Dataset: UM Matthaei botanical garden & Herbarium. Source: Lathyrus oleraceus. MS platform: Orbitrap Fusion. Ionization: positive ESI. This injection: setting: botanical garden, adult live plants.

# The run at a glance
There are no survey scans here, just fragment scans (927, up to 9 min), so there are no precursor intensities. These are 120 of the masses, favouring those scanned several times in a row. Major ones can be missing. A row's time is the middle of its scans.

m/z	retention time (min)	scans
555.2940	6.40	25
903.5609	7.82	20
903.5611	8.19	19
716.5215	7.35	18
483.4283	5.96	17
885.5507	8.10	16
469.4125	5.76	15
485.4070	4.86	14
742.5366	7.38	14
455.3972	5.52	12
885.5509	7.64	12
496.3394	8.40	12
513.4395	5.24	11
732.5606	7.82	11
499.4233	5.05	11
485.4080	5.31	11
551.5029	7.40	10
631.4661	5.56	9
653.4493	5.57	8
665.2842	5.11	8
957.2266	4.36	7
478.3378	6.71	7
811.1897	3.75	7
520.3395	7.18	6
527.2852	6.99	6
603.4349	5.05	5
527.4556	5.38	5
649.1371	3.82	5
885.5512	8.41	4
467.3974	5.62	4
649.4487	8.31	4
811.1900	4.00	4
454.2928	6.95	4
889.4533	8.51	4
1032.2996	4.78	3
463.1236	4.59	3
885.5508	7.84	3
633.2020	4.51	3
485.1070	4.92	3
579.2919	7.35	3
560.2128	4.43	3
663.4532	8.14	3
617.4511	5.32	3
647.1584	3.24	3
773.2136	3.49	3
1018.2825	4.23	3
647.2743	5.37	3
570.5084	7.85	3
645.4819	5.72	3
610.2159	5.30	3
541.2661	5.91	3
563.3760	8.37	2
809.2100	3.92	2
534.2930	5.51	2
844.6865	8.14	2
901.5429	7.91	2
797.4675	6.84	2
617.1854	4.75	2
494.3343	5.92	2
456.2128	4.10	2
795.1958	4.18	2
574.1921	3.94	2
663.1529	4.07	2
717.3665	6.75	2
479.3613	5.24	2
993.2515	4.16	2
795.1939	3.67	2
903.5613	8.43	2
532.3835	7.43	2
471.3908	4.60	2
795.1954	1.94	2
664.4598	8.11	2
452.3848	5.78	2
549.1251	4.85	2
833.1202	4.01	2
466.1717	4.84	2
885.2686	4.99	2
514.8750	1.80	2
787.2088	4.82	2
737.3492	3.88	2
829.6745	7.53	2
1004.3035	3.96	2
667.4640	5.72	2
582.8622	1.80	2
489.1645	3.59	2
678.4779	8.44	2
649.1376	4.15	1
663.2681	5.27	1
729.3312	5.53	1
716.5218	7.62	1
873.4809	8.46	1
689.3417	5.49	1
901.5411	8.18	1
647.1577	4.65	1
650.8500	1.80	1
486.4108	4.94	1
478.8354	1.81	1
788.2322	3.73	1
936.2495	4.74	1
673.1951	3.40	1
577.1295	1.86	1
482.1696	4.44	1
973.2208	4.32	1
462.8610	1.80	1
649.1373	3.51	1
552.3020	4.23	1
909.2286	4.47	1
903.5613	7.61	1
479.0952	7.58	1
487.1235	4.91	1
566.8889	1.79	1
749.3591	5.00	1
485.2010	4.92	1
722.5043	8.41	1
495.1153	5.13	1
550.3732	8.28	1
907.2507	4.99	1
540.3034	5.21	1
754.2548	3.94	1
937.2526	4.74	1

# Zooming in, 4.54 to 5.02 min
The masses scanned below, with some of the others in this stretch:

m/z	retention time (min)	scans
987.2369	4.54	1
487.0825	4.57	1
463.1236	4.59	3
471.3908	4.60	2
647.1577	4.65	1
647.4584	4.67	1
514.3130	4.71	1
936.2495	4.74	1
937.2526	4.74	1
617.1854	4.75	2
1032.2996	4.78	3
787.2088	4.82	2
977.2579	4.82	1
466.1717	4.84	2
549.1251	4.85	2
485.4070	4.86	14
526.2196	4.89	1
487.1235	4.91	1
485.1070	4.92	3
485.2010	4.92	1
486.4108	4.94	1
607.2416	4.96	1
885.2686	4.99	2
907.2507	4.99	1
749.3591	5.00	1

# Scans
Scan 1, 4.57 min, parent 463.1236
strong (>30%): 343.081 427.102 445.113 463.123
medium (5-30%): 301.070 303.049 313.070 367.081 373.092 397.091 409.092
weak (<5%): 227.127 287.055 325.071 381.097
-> Ion formula C22H23O11+; adduct and structure open. Likely class: Flavonoids.
Peaks: 287.055 C15H11O6+; 301.070 C16H13O6+; 303.049 C15H11O7+; 313.070 C17H13O6+; 325.071 C18H13O6+; 343.081 C18H15O7+; 367.081 C20H15O7+; 373.092 C19H17O8+ (C3H6O3 lost); 381.097 C21H17O7+; 397.091 C21H17O8+; 409.092 C22H17O8+ (3 H2O lost); 427.102 C22H19O9+ (2 H2O lost); 445.113 C22H21O10+ (H2O lost); 463.123 C22H23O11+ precursor

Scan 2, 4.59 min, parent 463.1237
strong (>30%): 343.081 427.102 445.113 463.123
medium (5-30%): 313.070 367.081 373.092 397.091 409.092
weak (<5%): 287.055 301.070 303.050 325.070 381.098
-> Ion formula C22H23O11+; adduct and structure open. Likely class: Flavonoids.
Peaks: 287.055 C15H11O6+; 301.070 C16H13O6+; 303.050 C15H11O7+; 313.070 C17H13O6+; 325.070 C18H13O6+; 343.081 C18H15O7+; 367.081 C20H15O7+; 373.092 C19H17O8+ (C3H6O3 lost); 381.098 C21H17O7+; 397.091 C21H17O8+; 409.092 C22H17O8+ (3 H2O lost); 427.102 C22H19O9+ (2 H2O lost); 445.113 C22H21O10+ (H2O lost); 463.123 C22H23O11+ precursor

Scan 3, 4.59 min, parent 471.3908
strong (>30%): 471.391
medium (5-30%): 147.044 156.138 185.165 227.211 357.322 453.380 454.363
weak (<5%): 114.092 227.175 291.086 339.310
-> Likely formula C25H50N4O4 ([M+H]+, ion C25H51N4O4+). Likely class: Fatty Acyls.
Peaks: 114.092 C6H12NO+; 147.044 C9H7O2+; 156.138 C9H18NO+; 185.165 C10H21N2O+; 227.175 C12H23N2O2+; 227.211 C13H27N2O+; 339.310 C19H39N4O+; 357.322 C19H41N4O2+; 453.380 C25H49N4O3+ (H2O lost); 454.363 C25H48N3O4+ (NH3 lost); 471.391 C25H51N4O4+ precursor

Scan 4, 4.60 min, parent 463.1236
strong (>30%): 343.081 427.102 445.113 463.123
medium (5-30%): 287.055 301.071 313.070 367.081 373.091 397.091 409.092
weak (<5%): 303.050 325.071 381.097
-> Ion formula C22H23O11+; adduct and structure open. Likely class: Flavonoids.
Peaks: 287.055 C15H11O6+; 301.071 C16H13O6+; 303.050 C15H11O7+; 313.070 C17H13O6+; 325.071 C18H13O6+; 343.081 C18H15O7+; 367.081 C20H15O7+; 373.091 C19H17O8+ (C3H6O3 lost); 381.097 C21H17O7+; 397.091 C21H17O8+; 409.092 C22H17O8+ (3 H2O lost); 427.102 C22H19O9+ (2 H2O lost); 445.113 C22H21O10+ (H2O lost); 463.123 C22H23O11+ precursor

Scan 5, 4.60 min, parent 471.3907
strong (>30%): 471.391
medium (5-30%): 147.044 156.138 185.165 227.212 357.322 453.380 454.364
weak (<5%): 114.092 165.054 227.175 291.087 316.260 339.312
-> Likely formula C25H50N4O4 ([M+H]+, ion C25H51N4O4+). Likely class: Fatty Acyls.
Peaks: 114.092 C6H12NO+; 147.044 C9H7O2+; 156.138 C9H18NO+; 185.165 C10H21N2O+; 227.175 C12H23N2O2+; 227.212 C13H27N2O+; 316.260 C16H34N3O3+; 339.312 C19H39N4O+; 357.322 C19H41N4O2+; 453.380 C25H49N4O3+ (H2O lost); 454.364 C25H48N3O4+ (NH3 lost); 471.391 C25H51N4O4+ precursor

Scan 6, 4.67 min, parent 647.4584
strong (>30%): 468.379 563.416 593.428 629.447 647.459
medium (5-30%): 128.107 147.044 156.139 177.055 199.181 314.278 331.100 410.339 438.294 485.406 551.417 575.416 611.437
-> Mass differences fit H2O to 629.447, 2 H2O to 611.437, 3 H2O to 593.428, C6H10O5 to 485.406. Fragments with one fitting formula: 156.139 C9H18NO+, 128.107 C7H14NO+. Formula candidates: C32H63N4O9+, score 0.20. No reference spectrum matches.

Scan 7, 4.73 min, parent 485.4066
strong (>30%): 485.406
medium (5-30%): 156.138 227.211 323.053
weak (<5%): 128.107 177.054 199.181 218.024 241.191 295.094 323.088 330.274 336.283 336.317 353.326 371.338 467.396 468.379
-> Likely formula C26H52N4O4 ([M+H]+, ion C26H53N4O4+). Likely class: Fatty Acyls.
Peaks: 128.107 C7H14NO+; 156.138 C9H18NO+; 199.181 C11H23N2O+; 227.211 C13H27N2O+; 241.191 C13H25N2O2+; 330.274 C17H36N3O3+; 371.338 C20H43N4O2+; 467.396 C26H51N4O3+ (H2O lost); 468.379 C26H50N3O4+ (NH3 lost); 485.406 C26H53N4O4+ precursor

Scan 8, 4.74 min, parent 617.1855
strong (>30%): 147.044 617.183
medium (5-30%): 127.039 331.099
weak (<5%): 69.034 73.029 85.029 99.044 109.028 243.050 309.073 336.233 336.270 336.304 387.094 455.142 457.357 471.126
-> Likely formula C28H34O14 ([M+Na]+, ion C28H34NaO14+). Another ion of the same compound would help confirm this.
Peaks: 69.034 C4H5O+; 73.029 C3H5O2+; 85.029 C4H5O2+; 99.044 C5H7O2+; 109.028 C6H5O2+; 127.039 C6H7O3+; 147.044 C9H7O2+; 243.050 C10H11O7+; 309.073 C16H14NaO5+; 331.099 C12H20NaO9+; 387.094 C16H19O11+; 455.142 C17H27O14+; 471.126 C22H24NaO10+; 617.183 C28H34NaO14+ precursor

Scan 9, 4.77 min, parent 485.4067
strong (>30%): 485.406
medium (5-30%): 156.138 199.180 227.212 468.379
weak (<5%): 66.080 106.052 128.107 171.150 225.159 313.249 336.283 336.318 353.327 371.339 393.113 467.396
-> Likely formula C26H52N4O4 ([M+H]+, ion C26H53N4O4+).
Peaks: 128.107 C7H14NO+; 156.138 C9H18NO+; 171.150 C9H19N2O+; 199.180 C11H23N2O+; 225.159 C12H21N2O2+; 227.212 C13H27N2O+; 313.249 C17H33N2O3+; 353.327 C20H41N4O+; 371.339 C20H43N4O2+; 467.396 C26H51N4O3+ (H2O lost); 468.379 C26H50N3O4+ (NH3 lost); 485.406 C26H53N4O4+ precursor

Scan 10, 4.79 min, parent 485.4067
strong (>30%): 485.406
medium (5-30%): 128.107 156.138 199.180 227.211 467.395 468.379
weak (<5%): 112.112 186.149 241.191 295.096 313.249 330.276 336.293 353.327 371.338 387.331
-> Likely formula C26H52N4O4 ([M+H]+, ion C26H53N4O4+). Likely class: Fatty Acyls.
Peaks: 112.112 C7H14N+; 128.107 C7H14NO+; 156.138 C9H18NO+; 186.149 C10H20NO2+; 199.180 C11H23N2O+; 227.211 C13H27N2O+; 241.191 C13H25N2O2+; 313.249 C17H33N2O3+; 330.276 C17H36N3O3+; 353.327 C20H41N4O+; 371.338 C20H43N4O2+; 467.395 C26H51N4O3+ (H2O lost); 468.379 C26H50N3O4+ (NH3 lost); 485.406 C26H53N4O4+ precursor

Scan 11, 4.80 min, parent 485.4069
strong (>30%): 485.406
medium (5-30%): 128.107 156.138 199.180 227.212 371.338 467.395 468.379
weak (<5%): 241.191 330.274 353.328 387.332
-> Likely formula C26H52N4O4 ([M+H]+, ion C26H53N4O4+). Likely class: Fatty Acyls.
Peaks: 128.107 C7H14NO+; 156.138 C9H18NO+; 199.180 C11H23N2O+; 227.212 C13H27N2O+; 241.191 C13H25N2O2+; 353.328 C20H41N4O+; 371.338 C20H43N4O2+; 387.332 C20H43N4O3+ (C6H10O lost); 467.395 C26H51N4O3+ (H2O lost); 468.379 C26H50N3O4+ (NH3 lost); 485.406 C26H53N4O4+ precursor

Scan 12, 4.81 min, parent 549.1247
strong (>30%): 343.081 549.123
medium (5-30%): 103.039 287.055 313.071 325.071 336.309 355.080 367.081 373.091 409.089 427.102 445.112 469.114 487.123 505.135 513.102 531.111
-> Likely formula C25H24O14 ([M+H]+, ion C25H25O14+). Likely class: Flavonoids.
Peaks: 103.039 C4H7O3+; 287.055 C15H11O6+; 313.071 C17H13O6+; 325.071 C18H13O6+; 343.081 C18H15O7+; 355.080 C19H15O7+; 367.081 C20H15O7+; 373.091 C19H17O8+; 427.102 C22H19O9+; 445.112 C22H21O10+; 469.114 C24H21O10+ (CH4O4 lost); 487.123 C24H23O11+ (CH2O3 lost); 505.135 C24H25O12+ (CO2 lost); 513.102 C25H21O12+ (2 H2O lost); 531.111 C25H23O13+ (H2O lost); 549.123 C25H25O14+ precursor

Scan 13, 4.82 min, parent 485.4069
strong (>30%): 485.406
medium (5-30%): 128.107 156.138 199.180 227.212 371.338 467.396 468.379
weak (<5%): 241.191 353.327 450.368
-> Likely formula C26H52N4O4 ([M+H]+, ion C26H53N4O4+). Likely class: Fatty Acyls.
Peaks: 128.107 C7H14NO+; 156.138 C9H18NO+; 199.180 C11H23N2O+; 227.212 C13H27N2O+; 241.191 C13H25N2O2+; 353.327 C20H41N4O+; 371.338 C20H43N4O2+; 450.368 C26H48N3O3+ (H2O + NH3 lost); 467.396 C26H51N4O3+ (H2O lost); 468.379 C26H50N3O4+ (NH3 lost); 485.406 C26H53N4O4+ precursor

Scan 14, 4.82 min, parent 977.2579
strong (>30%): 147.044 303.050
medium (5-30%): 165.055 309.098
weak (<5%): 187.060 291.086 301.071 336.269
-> Likely formula C44H48O25 ([M+H]+, ion C44H49O25+). Likely class: Flavonoids.
Peaks: 147.044 C9H7O2+; 165.055 C9H9O3+; 187.060 C8H11O5+; 291.086 C15H15O6+; 301.071 C16H13O6+; 303.050 C15H11O7+; 309.098 C15H17O7+

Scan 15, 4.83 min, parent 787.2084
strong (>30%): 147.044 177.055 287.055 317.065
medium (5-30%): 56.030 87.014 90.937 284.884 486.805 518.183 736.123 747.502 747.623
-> Ion formula probably C37H39O19+. A better scan would help confirm this.
Peaks: 147.044 C9H7O2+; 177.055 C10H9O3+; 287.055 C15H11O6+; 317.065 C16H13O7+
Ranked candidates for C37H38O19 [M+H]+: COc1cc(C=CC(=O)OCC2OC(Oc3c(-c4ccc(O)cc4)oc4cc(OC5OC(CO)C(O)C(O)C5O)cc(O)c4c3=O)C(O)C(O)C2O)ccc1O 0.15; other 0.85

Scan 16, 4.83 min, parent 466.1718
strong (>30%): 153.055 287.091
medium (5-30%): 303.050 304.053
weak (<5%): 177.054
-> Likely formula C22H24O10 ([M+NH4]+, ion C22H28NO10+).
Peaks: 153.055 C8H9O3+; 177.054 C10H9O3+; 287.091 C16H15O5+; 303.050 C15H11O7+

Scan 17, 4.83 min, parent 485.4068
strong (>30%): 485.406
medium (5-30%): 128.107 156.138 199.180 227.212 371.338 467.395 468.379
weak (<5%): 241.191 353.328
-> Likely formula C26H52N4O4 ([M+H]+, ion C26H53N4O4+). Likely class: Fatty Acyls.
Peaks: 128.107 C7H14NO+; 156.138 C9H18NO+; 199.180 C11H23N2O+; 227.212 C13H27N2O+; 241.191 C13H25N2O2+; 353.328 C20H41N4O+; 371.338 C20H43N4O2+; 467.395 C26H51N4O3+ (H2O lost); 468.379 C26H50N3O4+ (NH3 lost); 485.406 C26H53N4O4+ precursor

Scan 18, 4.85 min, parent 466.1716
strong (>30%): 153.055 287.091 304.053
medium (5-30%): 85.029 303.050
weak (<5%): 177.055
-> Likely formula C22H24O10 ([M+NH4]+, ion C22H28NO10+). Likely class: Isoflavonoids.
Peaks: 85.029 C4H5O2+; 153.055 C8H9O3+; 177.055 C10H9O3+; 287.091 C16H15O5+; 303.050 C15H11O7+

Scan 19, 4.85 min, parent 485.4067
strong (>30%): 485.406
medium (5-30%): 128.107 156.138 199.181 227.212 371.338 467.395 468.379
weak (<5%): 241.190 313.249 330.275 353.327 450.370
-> Likely formula C26H52N4O4 ([M+H]+, ion C26H53N4O4+). Likely class: Fatty Acyls.
Peaks: 128.107 C7H14NO+; 156.138 C9H18NO+; 199.181 C11H23N2O+; 227.212 C13H27N2O+; 241.190 C13H25N2O2+; 313.249 C17H33N2O3+; 330.275 C17H36N3O3+; 353.327 C20H41N4O+; 371.338 C20H43N4O2+; 450.370 C26H48N3O3+ (H2O + NH3 lost); 467.395 C26H51N4O3+ (H2O lost); 468.379 C26H50N3O4+ (NH3 lost); 485.406 C26H53N4O4+ precursor

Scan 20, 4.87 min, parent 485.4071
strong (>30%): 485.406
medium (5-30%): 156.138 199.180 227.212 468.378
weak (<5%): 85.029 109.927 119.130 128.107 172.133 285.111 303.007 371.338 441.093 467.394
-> Likely formula C26H52N4O4 ([M+H]+, ion C26H53N4O4+). Likely class: Fatty Acyls.
Peaks: 85.029 C4H5O2+; 128.107 C7H14NO+; 156.138 C9H18NO+; 172.133 C9H18NO2+; 199.180 C11H23N2O+; 227.212 C13H27N2O+; 371.338 C20H43N4O2+; 467.394 C26H51N4O3+ (H2O lost); 468.378 C26H50N3O4+ (NH3 lost); 485.406 C26H53N4O4+ precursor

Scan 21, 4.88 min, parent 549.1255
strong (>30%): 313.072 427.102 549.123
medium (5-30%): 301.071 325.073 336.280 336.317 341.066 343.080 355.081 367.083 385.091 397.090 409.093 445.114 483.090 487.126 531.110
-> Likely formula C25H24O14 ([M+H]+, ion C25H25O14+). Likely class: Flavonoids.
Peaks: 301.071 C16H13O6+; 313.072 C17H13O6+; 341.066 C18H13O7+; 343.080 C18H15O7+; 355.081 C19H15O7+; 367.083 C20H15O7+; 385.091 C20H17O8+; 409.093 C22H17O8+; 427.102 C22H19O9+; 445.114 C22H21O10+; 483.090 C24H19O11+; 487.126 C24H23O11+ (CH2O3 lost); 549.123 C25H25O14+ precursor

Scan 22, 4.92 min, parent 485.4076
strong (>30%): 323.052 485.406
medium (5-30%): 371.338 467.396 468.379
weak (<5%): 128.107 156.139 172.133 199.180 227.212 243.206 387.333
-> Mass differences fit H2O to 467.396. Fragments with one fitting formula: 156.139 C9H18NO+. Formula: undetermined. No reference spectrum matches.

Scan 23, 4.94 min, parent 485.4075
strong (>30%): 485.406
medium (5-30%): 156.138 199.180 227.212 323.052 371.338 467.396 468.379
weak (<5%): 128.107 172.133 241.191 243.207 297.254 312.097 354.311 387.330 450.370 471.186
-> Likely formula C26H52N4O4 ([M+H]+, ion C26H53N4O4+).
Peaks: 128.107 C7H14NO+; 156.138 C9H18NO+; 172.133 C9H18NO2+; 199.180 C11H23N2O+; 227.212 C13H27N2O+; 241.191 C13H25N2O2+; 243.207 C13H27N2O2+; 297.254 C17H33N2O2+; 354.311 C20H40N3O2+; 371.338 C20H43N4O2+; 450.370 C26H48N3O3+ (H2O + NH3 lost); 467.396 C26H51N4O3+ (H2O lost); 468.379 C26H50N3O4+ (NH3 lost); 485.406 C26H53N4O4+ precursor

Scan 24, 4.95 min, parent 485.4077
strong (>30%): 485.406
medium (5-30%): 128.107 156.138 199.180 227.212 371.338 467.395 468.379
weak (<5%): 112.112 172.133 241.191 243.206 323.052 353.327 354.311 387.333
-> Likely formula C26H52N4O4 ([M+H]+, ion C26H53N4O4+). Likely class: Fatty Acyls.
Peaks: 112.112 C7H14N+; 128.107 C7H14NO+; 156.138 C9H18NO+; 172.133 C9H18NO2+; 199.180 C11H23N2O+; 227.212 C13H27N2O+; 241.191 C13H25N2O2+; 243.206 C13H27N2O2+; 353.327 C20H41N4O+; 354.311 C20H40N3O2+; 371.338 C20H43N4O2+; 387.333 C20H43N4O3+ (C6H10O lost); 467.395 C26H51N4O3+ (H2O lost); 468.379 C26H50N3O4+ (NH3 lost); 485.406 C26H53N4O4+ precursor

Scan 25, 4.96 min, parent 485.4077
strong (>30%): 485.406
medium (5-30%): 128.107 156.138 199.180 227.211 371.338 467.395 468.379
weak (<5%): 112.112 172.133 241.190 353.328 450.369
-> Likely formula C26H52N4O4 ([M+H]+, ion C26H53N4O4+). Likely class: Fatty Acyls.
Peaks: 112.112 C7H14N+; 128.107 C7H14NO+; 156.138 C9H18NO+; 172.133 C9H18NO2+; 199.180 C11H23N2O+; 227.211 C13H27N2O+; 241.190 C13H25N2O2+; 353.328 C20H41N4O+; 371.338 C20H43N4O2+; 450.369 C26H48N3O3+ (H2O + NH3 lost); 467.395 C26H51N4O3+ (H2O lost); 468.379 C26H50N3O4+ (NH3 lost); 485.406 C26H53N4O4+ precursor

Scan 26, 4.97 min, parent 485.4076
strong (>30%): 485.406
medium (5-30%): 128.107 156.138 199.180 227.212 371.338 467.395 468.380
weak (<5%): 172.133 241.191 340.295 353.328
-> Likely formula C26H52N4O4 ([M+H]+, ion C26H53N4O4+). Likely class: Fatty Acyls.
Peaks: 128.107 C7H14NO+; 156.138 C9H18NO+; 172.133 C9H18NO2+; 199.180 C11H23N2O+; 227.212 C13H27N2O+; 241.191 C13H25N2O2+; 340.295 C19H38N3O2+; 353.328 C20H41N4O+; 371.338 C20H43N4O2+; 467.395 C26H51N4O3+ (H2O lost); 468.380 C26H50N3O4+ (NH3 lost); 485.406 C26H53N4O4+ precursor

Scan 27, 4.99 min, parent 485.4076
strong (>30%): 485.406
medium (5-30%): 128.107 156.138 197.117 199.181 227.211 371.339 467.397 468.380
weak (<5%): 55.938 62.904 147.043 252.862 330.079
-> Likely formula C26H52N4O4 ([M+H]+, ion C26H53N4O4+). Likely class: Fatty Acyls.
Peaks: 128.107 C7H14NO+; 147.043 C9H7O2+; 156.138 C9H18NO+; 197.117 C11H17O3+; 199.181 C11H23N2O+; 227.211 C13H27N2O+; 371.339 C20H43N4O2+; 467.397 C26H51N4O3+ (H2O lost); 468.380 C26H50N3O4+ (NH3 lost); 485.406 C26H53N4O4+ precursor

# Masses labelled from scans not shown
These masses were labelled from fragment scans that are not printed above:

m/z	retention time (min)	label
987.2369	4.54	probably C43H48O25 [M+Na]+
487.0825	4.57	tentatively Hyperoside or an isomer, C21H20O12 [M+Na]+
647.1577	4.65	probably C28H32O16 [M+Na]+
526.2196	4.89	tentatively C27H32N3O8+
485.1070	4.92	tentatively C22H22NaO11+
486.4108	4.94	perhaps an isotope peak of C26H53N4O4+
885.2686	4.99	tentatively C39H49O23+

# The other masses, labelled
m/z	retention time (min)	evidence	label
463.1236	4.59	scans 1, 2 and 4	C22H23O11+
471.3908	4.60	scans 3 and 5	probably C25H50N4O4 [M+H]+
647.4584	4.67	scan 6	unassigned
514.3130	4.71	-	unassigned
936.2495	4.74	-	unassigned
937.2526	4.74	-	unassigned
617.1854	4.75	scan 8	probably C28H34O14 [M+Na]+
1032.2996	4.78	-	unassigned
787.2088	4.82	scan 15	tentatively C37H39O19+
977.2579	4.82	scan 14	probably C44H48O25 [M+H]+
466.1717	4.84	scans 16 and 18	probably C22H24O10 [M+NH4]+
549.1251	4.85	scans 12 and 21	probably C25H24O14 [M+H]+
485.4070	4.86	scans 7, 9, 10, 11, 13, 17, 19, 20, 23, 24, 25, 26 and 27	probably C26H52N4O4 [M+H]+
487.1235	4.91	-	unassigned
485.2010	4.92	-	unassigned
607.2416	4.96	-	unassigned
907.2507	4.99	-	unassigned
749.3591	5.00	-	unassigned